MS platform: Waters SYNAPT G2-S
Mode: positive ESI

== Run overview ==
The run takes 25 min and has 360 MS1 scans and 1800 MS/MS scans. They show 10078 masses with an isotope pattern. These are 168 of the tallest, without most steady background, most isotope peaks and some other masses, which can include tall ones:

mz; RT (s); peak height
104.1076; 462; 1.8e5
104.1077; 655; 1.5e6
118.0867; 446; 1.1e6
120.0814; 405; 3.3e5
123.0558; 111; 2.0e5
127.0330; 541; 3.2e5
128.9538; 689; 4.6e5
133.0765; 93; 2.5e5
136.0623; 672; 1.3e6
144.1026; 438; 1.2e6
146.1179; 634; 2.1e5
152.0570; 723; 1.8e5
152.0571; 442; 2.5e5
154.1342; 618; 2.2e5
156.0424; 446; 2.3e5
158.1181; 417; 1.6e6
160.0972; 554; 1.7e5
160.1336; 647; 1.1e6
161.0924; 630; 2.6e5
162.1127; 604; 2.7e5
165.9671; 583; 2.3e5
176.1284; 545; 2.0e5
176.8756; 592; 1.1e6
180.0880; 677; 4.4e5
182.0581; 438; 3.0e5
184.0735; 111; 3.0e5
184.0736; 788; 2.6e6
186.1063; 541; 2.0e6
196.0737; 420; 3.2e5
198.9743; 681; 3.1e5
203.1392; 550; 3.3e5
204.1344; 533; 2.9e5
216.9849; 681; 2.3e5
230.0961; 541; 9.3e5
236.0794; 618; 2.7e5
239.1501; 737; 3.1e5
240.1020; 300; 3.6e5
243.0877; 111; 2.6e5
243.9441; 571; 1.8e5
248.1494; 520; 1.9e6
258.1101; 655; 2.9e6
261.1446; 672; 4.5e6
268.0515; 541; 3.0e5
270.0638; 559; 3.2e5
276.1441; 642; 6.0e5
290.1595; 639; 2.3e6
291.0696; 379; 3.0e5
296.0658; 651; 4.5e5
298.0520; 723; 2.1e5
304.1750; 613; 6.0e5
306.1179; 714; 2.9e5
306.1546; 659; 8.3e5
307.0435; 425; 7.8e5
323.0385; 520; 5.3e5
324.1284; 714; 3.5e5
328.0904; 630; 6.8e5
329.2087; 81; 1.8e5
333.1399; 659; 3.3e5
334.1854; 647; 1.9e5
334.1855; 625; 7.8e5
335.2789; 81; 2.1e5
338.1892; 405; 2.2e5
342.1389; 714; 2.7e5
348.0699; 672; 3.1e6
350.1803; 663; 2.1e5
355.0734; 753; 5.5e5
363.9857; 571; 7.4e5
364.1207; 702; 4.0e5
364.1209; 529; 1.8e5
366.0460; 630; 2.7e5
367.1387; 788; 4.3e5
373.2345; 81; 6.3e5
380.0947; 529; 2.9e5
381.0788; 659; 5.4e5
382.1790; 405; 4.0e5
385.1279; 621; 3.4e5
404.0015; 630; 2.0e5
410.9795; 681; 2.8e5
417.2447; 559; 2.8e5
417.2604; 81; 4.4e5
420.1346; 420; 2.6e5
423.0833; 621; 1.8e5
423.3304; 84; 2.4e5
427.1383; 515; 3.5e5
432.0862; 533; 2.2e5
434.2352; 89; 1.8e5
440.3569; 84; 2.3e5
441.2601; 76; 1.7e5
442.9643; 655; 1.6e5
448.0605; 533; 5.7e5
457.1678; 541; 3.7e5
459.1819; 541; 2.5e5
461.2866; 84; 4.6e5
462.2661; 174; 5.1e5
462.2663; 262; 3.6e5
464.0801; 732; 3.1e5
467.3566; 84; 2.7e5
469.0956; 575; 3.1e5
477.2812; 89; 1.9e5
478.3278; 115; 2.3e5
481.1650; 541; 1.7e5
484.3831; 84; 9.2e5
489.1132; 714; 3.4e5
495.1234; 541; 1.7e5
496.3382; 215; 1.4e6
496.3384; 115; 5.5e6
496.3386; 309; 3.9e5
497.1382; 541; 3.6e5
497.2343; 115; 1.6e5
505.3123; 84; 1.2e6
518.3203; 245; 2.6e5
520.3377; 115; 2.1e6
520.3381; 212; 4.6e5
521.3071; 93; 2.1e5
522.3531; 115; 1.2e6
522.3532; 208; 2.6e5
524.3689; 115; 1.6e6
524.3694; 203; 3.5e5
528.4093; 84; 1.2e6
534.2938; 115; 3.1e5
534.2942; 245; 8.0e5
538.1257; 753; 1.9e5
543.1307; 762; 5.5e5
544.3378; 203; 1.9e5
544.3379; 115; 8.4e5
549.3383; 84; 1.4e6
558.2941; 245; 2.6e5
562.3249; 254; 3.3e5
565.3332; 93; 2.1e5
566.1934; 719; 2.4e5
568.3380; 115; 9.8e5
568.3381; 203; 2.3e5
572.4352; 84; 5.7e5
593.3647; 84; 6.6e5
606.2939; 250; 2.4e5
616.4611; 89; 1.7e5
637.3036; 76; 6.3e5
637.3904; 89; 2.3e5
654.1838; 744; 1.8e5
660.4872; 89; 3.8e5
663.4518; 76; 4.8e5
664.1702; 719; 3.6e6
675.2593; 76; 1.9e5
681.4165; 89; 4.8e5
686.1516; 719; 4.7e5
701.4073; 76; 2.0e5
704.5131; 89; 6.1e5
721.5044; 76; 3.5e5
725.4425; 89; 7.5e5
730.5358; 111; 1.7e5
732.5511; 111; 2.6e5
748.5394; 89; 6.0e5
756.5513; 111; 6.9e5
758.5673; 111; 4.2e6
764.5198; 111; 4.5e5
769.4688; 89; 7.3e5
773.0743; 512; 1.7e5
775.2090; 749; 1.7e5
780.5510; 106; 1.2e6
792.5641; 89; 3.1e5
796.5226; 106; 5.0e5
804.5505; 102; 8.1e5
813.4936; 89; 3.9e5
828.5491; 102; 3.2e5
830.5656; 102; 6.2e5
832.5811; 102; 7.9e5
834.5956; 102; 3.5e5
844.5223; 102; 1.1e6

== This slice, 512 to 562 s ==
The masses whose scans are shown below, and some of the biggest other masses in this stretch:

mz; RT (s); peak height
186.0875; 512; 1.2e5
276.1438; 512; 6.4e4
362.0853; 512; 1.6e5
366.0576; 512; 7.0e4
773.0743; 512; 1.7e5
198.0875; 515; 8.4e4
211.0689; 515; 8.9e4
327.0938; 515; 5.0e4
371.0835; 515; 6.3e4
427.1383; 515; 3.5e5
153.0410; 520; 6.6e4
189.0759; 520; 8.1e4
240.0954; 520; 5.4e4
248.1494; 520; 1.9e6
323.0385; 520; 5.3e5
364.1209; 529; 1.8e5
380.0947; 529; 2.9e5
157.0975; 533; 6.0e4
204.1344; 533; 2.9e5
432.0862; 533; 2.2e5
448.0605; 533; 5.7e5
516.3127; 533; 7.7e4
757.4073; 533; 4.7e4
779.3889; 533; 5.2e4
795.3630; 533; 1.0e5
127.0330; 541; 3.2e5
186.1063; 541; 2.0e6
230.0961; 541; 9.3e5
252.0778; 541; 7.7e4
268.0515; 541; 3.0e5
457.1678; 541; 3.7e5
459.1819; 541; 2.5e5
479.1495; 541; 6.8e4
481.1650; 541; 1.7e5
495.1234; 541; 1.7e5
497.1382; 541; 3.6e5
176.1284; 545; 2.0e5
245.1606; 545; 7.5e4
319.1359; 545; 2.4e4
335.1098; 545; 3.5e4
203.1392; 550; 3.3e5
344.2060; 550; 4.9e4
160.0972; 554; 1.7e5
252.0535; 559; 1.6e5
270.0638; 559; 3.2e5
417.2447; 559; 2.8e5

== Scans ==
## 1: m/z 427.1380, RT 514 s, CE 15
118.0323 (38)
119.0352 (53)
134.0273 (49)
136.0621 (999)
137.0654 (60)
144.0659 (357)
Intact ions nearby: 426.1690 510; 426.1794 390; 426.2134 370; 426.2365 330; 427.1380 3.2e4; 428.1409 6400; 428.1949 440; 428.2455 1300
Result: Ion C16H23N6O6S+, likely [M+H]+ of C16H22N6O6S; structure open. Likely class: 5'-deoxyribonucleosides.
Ranked candidates for C16H22N6O6S [M+H]+:
  CC(=O)NC(CCSCC1OC(n2cnc3c(N)ncnc32)C(O)C1O)C(=O)O (in silico) 21%
  not listed 79%
Peak formulas, by exact mass:
  134.0273 = C4H8NO2S+
  136.0621 = C5H6N5+
  144.0659 = C6H10NO3+

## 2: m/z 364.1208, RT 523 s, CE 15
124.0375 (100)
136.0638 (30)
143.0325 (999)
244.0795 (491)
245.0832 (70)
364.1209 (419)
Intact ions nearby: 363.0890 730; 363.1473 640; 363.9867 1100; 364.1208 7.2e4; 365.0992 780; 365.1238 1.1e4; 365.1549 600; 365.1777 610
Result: Ion C12H23NNaO10+, likely [M+Na]+ of C12H23NO10; structure open.
Peak formulas, by exact mass:
  124.0375 = C4H7NNaO2+
  143.0325 = C4H8NaO4+
  244.0795 = C8H15NNaO6+
  364.1209 = C12H23NNaO10+ (precursor)

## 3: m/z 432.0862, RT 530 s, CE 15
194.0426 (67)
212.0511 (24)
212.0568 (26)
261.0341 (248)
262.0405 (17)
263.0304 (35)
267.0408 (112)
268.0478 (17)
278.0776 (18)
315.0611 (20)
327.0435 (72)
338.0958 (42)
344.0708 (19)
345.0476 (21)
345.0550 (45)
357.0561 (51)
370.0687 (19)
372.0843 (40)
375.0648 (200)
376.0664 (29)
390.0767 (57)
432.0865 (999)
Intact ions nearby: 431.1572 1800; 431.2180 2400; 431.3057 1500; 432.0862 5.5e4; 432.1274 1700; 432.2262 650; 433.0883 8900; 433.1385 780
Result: Ion C14H23N3NaO7S2+, likely [M+Na]+ of C14H23N3O7S2; structure open.
Ranked candidates for C14H23N3O7S2 [M+Na]+:
  CCSSCC(NC(=O)CCC(NC(C)=O)C(=O)O)C(=O)NCC(=O)O (in silico) 20%
  not listed 80%
Peak formulas, by exact mass:
  267.0408 = C9H12N2NaO4S+
  338.0958 = C12H17N3NaO7+
  344.0708 = C11H19N3NaO4S2+
  345.0550 = C11H18N2NaO5S2+
  357.0561 = C12H18N2NaO5S2+
  370.0687 = C12H17N3NaO7S+
  372.0843 = C12H19N3NaO7S+
  375.0648 = C12H20N2NaO6S2+
  390.0767 = C12H21N3NaO6S2+
  432.0865 = C14H23N3NaO7S2+ (precursor)

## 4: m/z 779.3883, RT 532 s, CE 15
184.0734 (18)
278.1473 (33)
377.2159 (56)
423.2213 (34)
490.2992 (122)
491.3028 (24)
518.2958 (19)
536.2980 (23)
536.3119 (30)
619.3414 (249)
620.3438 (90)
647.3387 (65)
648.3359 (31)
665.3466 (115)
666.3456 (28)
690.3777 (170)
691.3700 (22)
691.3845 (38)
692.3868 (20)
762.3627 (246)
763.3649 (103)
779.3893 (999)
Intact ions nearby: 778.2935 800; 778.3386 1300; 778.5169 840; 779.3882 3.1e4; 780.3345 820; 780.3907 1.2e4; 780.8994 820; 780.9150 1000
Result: Best ion formula, uncertain: C33H56N8NaO12+.
Peak formulas, by exact mass:
  691.3700 = C33H51N6O10+
  762.3627 = C33H53N7NaO12+
  779.3893 = C33H56N8NaO12+ (precursor)

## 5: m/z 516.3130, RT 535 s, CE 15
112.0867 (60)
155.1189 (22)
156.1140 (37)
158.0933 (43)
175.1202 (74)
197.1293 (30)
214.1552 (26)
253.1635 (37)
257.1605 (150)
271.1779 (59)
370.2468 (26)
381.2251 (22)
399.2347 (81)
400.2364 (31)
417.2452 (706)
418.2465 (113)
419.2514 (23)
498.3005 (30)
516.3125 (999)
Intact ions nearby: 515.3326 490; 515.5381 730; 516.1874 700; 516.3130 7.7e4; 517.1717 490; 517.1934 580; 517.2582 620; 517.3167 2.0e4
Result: Ion C22H42N7O7+, likely [M+H]+ of C22H41N7O7; structure open.
Peak formulas, by exact mass:
  112.0867 = C5H10N3+
  156.1140 = C7H14N3O+
  158.0933 = C6H12N3O2+
  175.1202 = C6H15N4O2+
  197.1293 = C10H17N2O2+
  253.1635 = C7H21N6O4+
  271.1779 = C12H23N4O3+
  399.2347 = C17H31N6O5+
  417.2452 = C17H33N6O6+
  516.3125 = C22H42N7O7+ (precursor)

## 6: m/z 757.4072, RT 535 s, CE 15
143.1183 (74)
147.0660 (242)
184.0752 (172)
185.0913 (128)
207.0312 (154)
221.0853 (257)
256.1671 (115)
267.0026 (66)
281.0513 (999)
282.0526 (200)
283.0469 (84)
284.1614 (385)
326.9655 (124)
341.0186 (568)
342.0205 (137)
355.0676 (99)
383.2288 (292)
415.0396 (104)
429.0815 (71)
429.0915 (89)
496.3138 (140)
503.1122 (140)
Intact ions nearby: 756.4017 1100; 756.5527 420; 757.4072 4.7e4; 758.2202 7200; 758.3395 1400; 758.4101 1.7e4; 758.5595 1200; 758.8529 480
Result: Elutes with scan 4, and together they fit one molecule, C33H56N8O12, as [M+Na]+ there and [M+H]+ here. From this scan alone: Likely siloxane background ion.

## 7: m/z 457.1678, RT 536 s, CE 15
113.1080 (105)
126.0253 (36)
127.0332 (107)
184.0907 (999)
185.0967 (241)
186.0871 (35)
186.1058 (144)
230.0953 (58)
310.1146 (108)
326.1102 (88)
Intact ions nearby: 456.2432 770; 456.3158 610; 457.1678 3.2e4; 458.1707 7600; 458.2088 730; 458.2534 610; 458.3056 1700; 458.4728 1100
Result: Fragments with one fitting formula: 113.1080 C6H13N2+. Ranked ion formulas (unconfirmed): C18H29N6O4S2+, score 0.09. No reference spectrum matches.

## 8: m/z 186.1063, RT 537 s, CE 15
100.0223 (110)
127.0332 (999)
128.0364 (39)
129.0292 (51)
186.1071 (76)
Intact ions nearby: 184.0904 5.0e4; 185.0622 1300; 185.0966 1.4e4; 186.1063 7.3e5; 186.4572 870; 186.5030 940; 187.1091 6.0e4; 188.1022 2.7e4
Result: Best ion formula, uncertain: C8H16N3S+.
Peak formulas, by exact mass:
  100.0223 = C4H6NS+
  127.0332 = C5H7N2S+
  186.1071 = C8H16N3S+ (precursor)

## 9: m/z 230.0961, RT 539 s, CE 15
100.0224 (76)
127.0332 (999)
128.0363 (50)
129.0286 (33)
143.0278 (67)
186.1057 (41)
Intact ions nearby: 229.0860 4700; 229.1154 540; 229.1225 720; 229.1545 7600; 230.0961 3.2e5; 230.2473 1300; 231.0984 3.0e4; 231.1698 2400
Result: The ion is C9H16N3O2S+. Likely class: Carboxylic acids and derivatives.
Peak formulas, by exact mass:
  100.0224 = C4H6NS+
  127.0332 = C5H7N2S+
  143.0278 = C5H7N2OS+
  186.1057 = C8H16N3S+

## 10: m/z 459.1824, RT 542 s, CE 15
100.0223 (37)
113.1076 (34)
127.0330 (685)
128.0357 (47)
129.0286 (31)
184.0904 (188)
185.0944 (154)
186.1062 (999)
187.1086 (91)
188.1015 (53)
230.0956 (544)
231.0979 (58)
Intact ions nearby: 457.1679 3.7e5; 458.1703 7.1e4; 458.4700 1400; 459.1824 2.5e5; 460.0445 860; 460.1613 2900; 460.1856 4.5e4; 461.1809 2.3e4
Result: Best ion formula, uncertain: C18H31N6O4S2+.
Peak formulas, by exact mass:
  127.0330 = C5H7N2S+
  184.0904 = C8H14N3S+
  185.0944 = C11H11N3+•
  186.1062 = C8H16N3S+
  230.0956 = C9H16N3O2S+

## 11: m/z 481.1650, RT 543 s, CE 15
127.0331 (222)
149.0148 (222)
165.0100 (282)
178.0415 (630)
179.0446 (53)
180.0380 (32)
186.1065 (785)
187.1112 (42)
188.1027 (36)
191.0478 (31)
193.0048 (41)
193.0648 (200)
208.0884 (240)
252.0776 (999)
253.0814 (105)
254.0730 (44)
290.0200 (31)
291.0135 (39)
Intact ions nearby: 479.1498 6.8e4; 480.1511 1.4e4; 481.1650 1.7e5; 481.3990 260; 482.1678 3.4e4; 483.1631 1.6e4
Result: Comes out with scan 9, and the two masses fit one molecule, C9H15N3O2S, as [M+H]+ there and [2M+Na]+ here. Tentatively Ergothioneine, C[N+](C)(C)C(Cc1cnc([S-])[nH]1)C(=O)O (C9H15N3O2S, [2M+Na]+). Another ion of the same compound would help confirm this.
Peak formulas, by exact mass:
  127.0331 = C5H7N2S+
  149.0148 = C5H6N2NaS+
  165.0100 = C5H6N2NaOS+
  178.0415 = C6H9N3NaS+
  186.1065 = C8H16N3S+
  193.0048 = C6H6N2NaO2S+

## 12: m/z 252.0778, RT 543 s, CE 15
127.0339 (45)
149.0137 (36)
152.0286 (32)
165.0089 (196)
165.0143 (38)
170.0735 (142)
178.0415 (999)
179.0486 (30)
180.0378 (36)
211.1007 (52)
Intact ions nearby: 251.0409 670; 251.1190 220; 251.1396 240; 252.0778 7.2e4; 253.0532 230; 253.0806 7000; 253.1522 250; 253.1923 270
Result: Appears at about the same time as scan 11, and together they fit one molecule, C9H15N3O2S, as [2M+Na]+ there and [M+Na]+ here. Tentatively Ergothioneine, C[N+](C)(C)C(Cc1cnc([S-])[nH]1)C(=O)O (C9H15N3O2S, [M+Na]+). Another ion of the same compound would help confirm this.
Peak formulas, by exact mass:
  165.0089 = C5H6N2NaOS+
  170.0735 = C5H13N3NaS+
  178.0415 = C6H9N3NaS+

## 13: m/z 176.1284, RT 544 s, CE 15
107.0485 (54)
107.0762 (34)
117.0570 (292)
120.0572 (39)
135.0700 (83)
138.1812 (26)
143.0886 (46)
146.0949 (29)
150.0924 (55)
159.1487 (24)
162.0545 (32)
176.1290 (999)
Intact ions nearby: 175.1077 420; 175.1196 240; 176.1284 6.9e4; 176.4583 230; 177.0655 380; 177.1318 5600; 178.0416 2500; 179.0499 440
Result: Best ion formula, uncertain: C8H18NO3+. This scan alone may not settle the call.

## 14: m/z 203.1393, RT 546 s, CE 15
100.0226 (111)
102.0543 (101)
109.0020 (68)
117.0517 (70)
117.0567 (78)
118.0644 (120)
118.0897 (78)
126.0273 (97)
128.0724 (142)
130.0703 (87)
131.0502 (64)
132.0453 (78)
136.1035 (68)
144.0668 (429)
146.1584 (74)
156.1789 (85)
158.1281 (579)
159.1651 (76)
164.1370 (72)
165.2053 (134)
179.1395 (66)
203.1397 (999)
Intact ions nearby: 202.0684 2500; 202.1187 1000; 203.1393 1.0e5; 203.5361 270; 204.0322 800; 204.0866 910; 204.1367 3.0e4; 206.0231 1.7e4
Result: Neutral losses: C3H9N to 144.0668. No formula scored well. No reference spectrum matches.

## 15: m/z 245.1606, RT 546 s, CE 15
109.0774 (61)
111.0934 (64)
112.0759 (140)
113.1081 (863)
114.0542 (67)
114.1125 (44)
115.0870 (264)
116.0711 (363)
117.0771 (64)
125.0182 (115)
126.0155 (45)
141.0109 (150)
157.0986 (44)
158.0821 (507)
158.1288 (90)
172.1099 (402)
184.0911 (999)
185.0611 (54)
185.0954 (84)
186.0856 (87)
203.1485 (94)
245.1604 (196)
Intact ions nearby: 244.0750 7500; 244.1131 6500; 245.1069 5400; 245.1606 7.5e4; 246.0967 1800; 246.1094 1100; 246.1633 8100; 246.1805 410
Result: Best ion formula, uncertain: C10H21N4O3+. This spectrum alone may not be enough to confirm it.
Peak formulas, by exact mass:
  112.0759 = C6H10NO+
  113.1081 = C6H13N2+
  115.0870 = C5H11N2O+
  116.0711 = C5H10NO2+
  157.0986 = C7H13N2O2+
  158.0821 = C7H12NO3+
  158.1288 = C7H16N3O+
  245.1604 = C10H21N4O3+ (precursor)

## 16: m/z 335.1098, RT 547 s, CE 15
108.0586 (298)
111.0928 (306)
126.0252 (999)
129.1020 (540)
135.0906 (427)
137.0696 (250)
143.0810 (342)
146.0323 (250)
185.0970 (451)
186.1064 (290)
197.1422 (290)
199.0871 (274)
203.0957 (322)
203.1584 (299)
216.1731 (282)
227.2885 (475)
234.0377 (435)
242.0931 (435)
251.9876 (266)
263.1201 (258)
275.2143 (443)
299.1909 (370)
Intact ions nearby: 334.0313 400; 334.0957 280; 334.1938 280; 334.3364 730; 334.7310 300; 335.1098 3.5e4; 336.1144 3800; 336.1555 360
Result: Fragments with one fitting formula: 111.0928 C6H11N2+. No formula scored well. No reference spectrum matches.

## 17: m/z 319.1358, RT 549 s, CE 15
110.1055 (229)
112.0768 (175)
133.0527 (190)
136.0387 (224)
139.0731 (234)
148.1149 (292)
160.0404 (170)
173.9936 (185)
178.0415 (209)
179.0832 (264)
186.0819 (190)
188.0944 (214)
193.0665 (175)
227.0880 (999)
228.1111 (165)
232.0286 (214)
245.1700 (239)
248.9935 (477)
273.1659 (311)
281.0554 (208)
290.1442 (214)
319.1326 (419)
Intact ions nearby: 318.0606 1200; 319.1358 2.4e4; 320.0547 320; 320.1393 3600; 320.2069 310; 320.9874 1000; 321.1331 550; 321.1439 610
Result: Neutral losses: C6H12O6 to 139.0731. No formula scored well. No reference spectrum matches.

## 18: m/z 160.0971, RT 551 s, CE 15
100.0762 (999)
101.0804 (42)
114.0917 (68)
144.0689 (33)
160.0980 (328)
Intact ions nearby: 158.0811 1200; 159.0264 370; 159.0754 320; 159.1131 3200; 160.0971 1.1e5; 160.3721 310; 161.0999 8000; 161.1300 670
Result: Ion C7H14NO3+, likely [M+H]+ of C7H13NO3; structure open. This scan alone may not settle the call.
Ranked candidates for C7H13NO3 [M+H]+:
  C2:0 N-Acyl 5-aminovaleric acid, CC(=O)NCCCCC(=O)O 10%
  not listed 90%
Peak formulas, by exact mass:
  100.0762 = C5H10NO+
  114.0917 = C6H12NO+
  160.0980 = C7H14NO3+ (precursor)

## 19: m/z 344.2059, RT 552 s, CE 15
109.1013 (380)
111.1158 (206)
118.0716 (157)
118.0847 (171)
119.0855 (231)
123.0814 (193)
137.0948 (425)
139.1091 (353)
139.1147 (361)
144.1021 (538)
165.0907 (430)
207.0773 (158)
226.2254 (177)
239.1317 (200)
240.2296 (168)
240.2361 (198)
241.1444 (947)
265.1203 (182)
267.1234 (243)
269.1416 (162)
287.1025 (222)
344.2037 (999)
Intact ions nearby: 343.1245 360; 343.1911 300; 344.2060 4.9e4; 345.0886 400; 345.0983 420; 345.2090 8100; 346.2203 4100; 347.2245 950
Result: Ranked ion formulas (unconfirmed): C17H30NO6+, score 0.55. If C17H30NO6+: fragments: 267.1234 C14H19O5+, 241.1444 C13H21O4+, 165.0907 C10H13O2+, 123.0814 C8H11O+, 119.0855 C9H11+, 109.1013 C8H13+. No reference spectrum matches.

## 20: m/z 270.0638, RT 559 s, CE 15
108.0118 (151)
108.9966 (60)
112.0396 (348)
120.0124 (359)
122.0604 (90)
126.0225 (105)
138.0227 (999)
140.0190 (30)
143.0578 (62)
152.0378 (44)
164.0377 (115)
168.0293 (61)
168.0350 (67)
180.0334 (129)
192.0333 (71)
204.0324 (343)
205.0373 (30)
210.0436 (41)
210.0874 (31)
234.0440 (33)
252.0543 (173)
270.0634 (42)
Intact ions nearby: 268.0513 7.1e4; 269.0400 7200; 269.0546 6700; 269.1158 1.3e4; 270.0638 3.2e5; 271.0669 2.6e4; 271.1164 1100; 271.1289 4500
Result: The ion is C8H16NO7S+.
Ranked candidates for C8H17NO8S [M+H-H2O]+:
  O=C(CNCCS(=O)(=O)O)C(O)C(O)C(O)CO 36%
  not listed 64%
Peak formulas, by exact mass:
  108.0118 = C2H6NO2S+
  108.9966 = C2H5O3S+
  112.0396 = C5H6NO2+
  120.0124 = C3H6NO2S+
  122.0604 = C7H8NO+
  126.0225 = C2H8NO3S+
  138.0227 = C3H8NO3S+
  152.0378 = C4H10NO3S+
  164.0377 = C5H10NO3S+
  168.0293 = C7H6NO4+
  180.0334 = C5H10NO4S+
  192.0333 = C6H10NO4S+
  204.0324 = C7H10NO4S+
  210.0436 = C6H12NO5S+
  252.0543 = C8H14NO6S+
  270.0634 = C8H16NO7S+ (precursor)

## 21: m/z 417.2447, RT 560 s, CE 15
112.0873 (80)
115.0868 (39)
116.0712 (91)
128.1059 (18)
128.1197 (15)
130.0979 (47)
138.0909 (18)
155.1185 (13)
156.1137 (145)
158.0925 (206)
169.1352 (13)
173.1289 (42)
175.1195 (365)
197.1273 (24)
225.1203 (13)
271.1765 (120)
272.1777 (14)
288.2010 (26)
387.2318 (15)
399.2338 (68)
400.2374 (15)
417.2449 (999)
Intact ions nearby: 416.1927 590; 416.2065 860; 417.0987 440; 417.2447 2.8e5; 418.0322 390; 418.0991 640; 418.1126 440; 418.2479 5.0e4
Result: Ion C17H33N6O6+, likely [M+H]+ of C17H32N6O6; structure open. Likely class: Polypeptides.
Peak formulas, by exact mass:
  112.0873 = C5H10N3+
  115.0868 = C5H11N2O+
  116.0712 = C5H10NO2+
  130.0979 = C5H12N3O+
  138.0909 = C8H12NO+
  156.1137 = C7H14N3O+
  158.0925 = C6H12N3O2+
  173.1289 = C8H17N2O2+
  175.1195 = C6H15N4O2+
  271.1765 = C12H23N4O3+
  417.2449 = C17H33N6O6+ (precursor)

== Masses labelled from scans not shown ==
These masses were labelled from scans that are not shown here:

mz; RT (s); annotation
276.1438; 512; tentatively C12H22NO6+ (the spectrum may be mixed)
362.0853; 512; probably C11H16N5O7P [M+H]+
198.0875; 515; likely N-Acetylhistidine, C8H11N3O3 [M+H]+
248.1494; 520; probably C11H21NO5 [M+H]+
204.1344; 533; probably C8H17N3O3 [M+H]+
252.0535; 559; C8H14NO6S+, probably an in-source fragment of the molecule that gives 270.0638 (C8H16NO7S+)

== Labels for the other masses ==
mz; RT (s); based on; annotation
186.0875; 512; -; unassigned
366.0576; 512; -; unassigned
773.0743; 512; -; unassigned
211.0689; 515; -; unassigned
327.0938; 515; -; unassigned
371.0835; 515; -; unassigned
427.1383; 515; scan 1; probably C16H22N6O6S [M+H]+
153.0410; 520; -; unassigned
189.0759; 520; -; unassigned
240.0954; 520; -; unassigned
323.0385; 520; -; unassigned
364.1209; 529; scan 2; probably C12H23NO10 [M+Na]+
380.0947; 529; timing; probably [M+K]+ of the molecule that gives 364.1209 (C12H23NO10)
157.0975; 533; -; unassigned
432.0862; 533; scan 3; probably C14H23N3O7S2 [M+Na]+
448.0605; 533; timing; probably [M+K]+ of the molecule that gives 432.0862 (C14H23N3O7S2)
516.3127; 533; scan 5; probably C22H41N7O7 [M+H]+
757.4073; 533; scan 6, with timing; probably [M+H]+ of the molecule that gives 779.3889 (tentatively C33H56N8O12)
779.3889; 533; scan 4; tentatively C33H56N8NaO12+, which with 757.4073 and 795.3630 fits [M+Na]+ of C33H56N8O12
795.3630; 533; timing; probably [M+K]+ of the molecule that gives 779.3889 (tentatively C33H56N8O12)
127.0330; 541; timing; probably an in-source fragment of the molecule that gives 186.1063 (tentatively C8H16N3S+)
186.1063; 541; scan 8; tentatively C8H16N3S+
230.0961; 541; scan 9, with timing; probably [M+H]+ of the molecule that gives 252.0778 (tentatively Ergothioneine)
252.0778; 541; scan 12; tentatively Ergothioneine, C9H15N3O2S [M+Na]+
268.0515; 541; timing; probably [M+K]+ of the molecule that gives 252.0778 (tentatively Ergothioneine)
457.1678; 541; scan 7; unassigned
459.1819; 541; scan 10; tentatively C18H31N6O4S2+, which with 497.1382 fits [M+H]+ of C18H30N6O4S2
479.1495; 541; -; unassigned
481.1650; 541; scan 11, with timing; probably [2M+Na]+ of the molecule that gives 252.0778 (tentatively Ergothioneine)
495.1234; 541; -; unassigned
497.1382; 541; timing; probably [M+K]+ of the molecule that gives 459.1819 (tentatively C18H30N6O4S2)
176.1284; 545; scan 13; tentatively C8H18NO3+
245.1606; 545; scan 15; tentatively C10H21N4O3+
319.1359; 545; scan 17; unassigned
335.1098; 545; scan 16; unassigned
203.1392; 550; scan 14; unassigned
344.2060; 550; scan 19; unassigned
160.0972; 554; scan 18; probably C7H13NO3 [M+H]+
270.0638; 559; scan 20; C8H16NO7S+
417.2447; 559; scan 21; probably C17H32N6O6 [M+H]+

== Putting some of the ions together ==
- At 529 s, 2 masses probably come from one molecule, C12H23NO10: 364.1209 [M+Na]+ and 380.0947 [M+K]+.
- At 533 s, 2 masses probably come from one molecule, C14H23N3O7S2: 432.0862 [M+Na]+ and 448.0605 [M+K]+.
- At 533 s, 3 masses probably come from one molecule, C33H56N8O12: 779.3889 [M+Na]+, 757.4073 [M+H]+ and 795.3630 [M+K]+.
- At 541 s, 4 masses probably come from one molecule, tentatively Ergothioneine (C9H15N3O2S): 252.0778 [M+Na]+, 230.0961 [M+H]+, 268.0515 [M+K]+ and 481.1650 [2M+Na]+.
- At 541 s, 2 masses probably come from one molecule, C18H30N6O4S2: 459.1819 [M+H]+ and 497.1382 [M+K]+.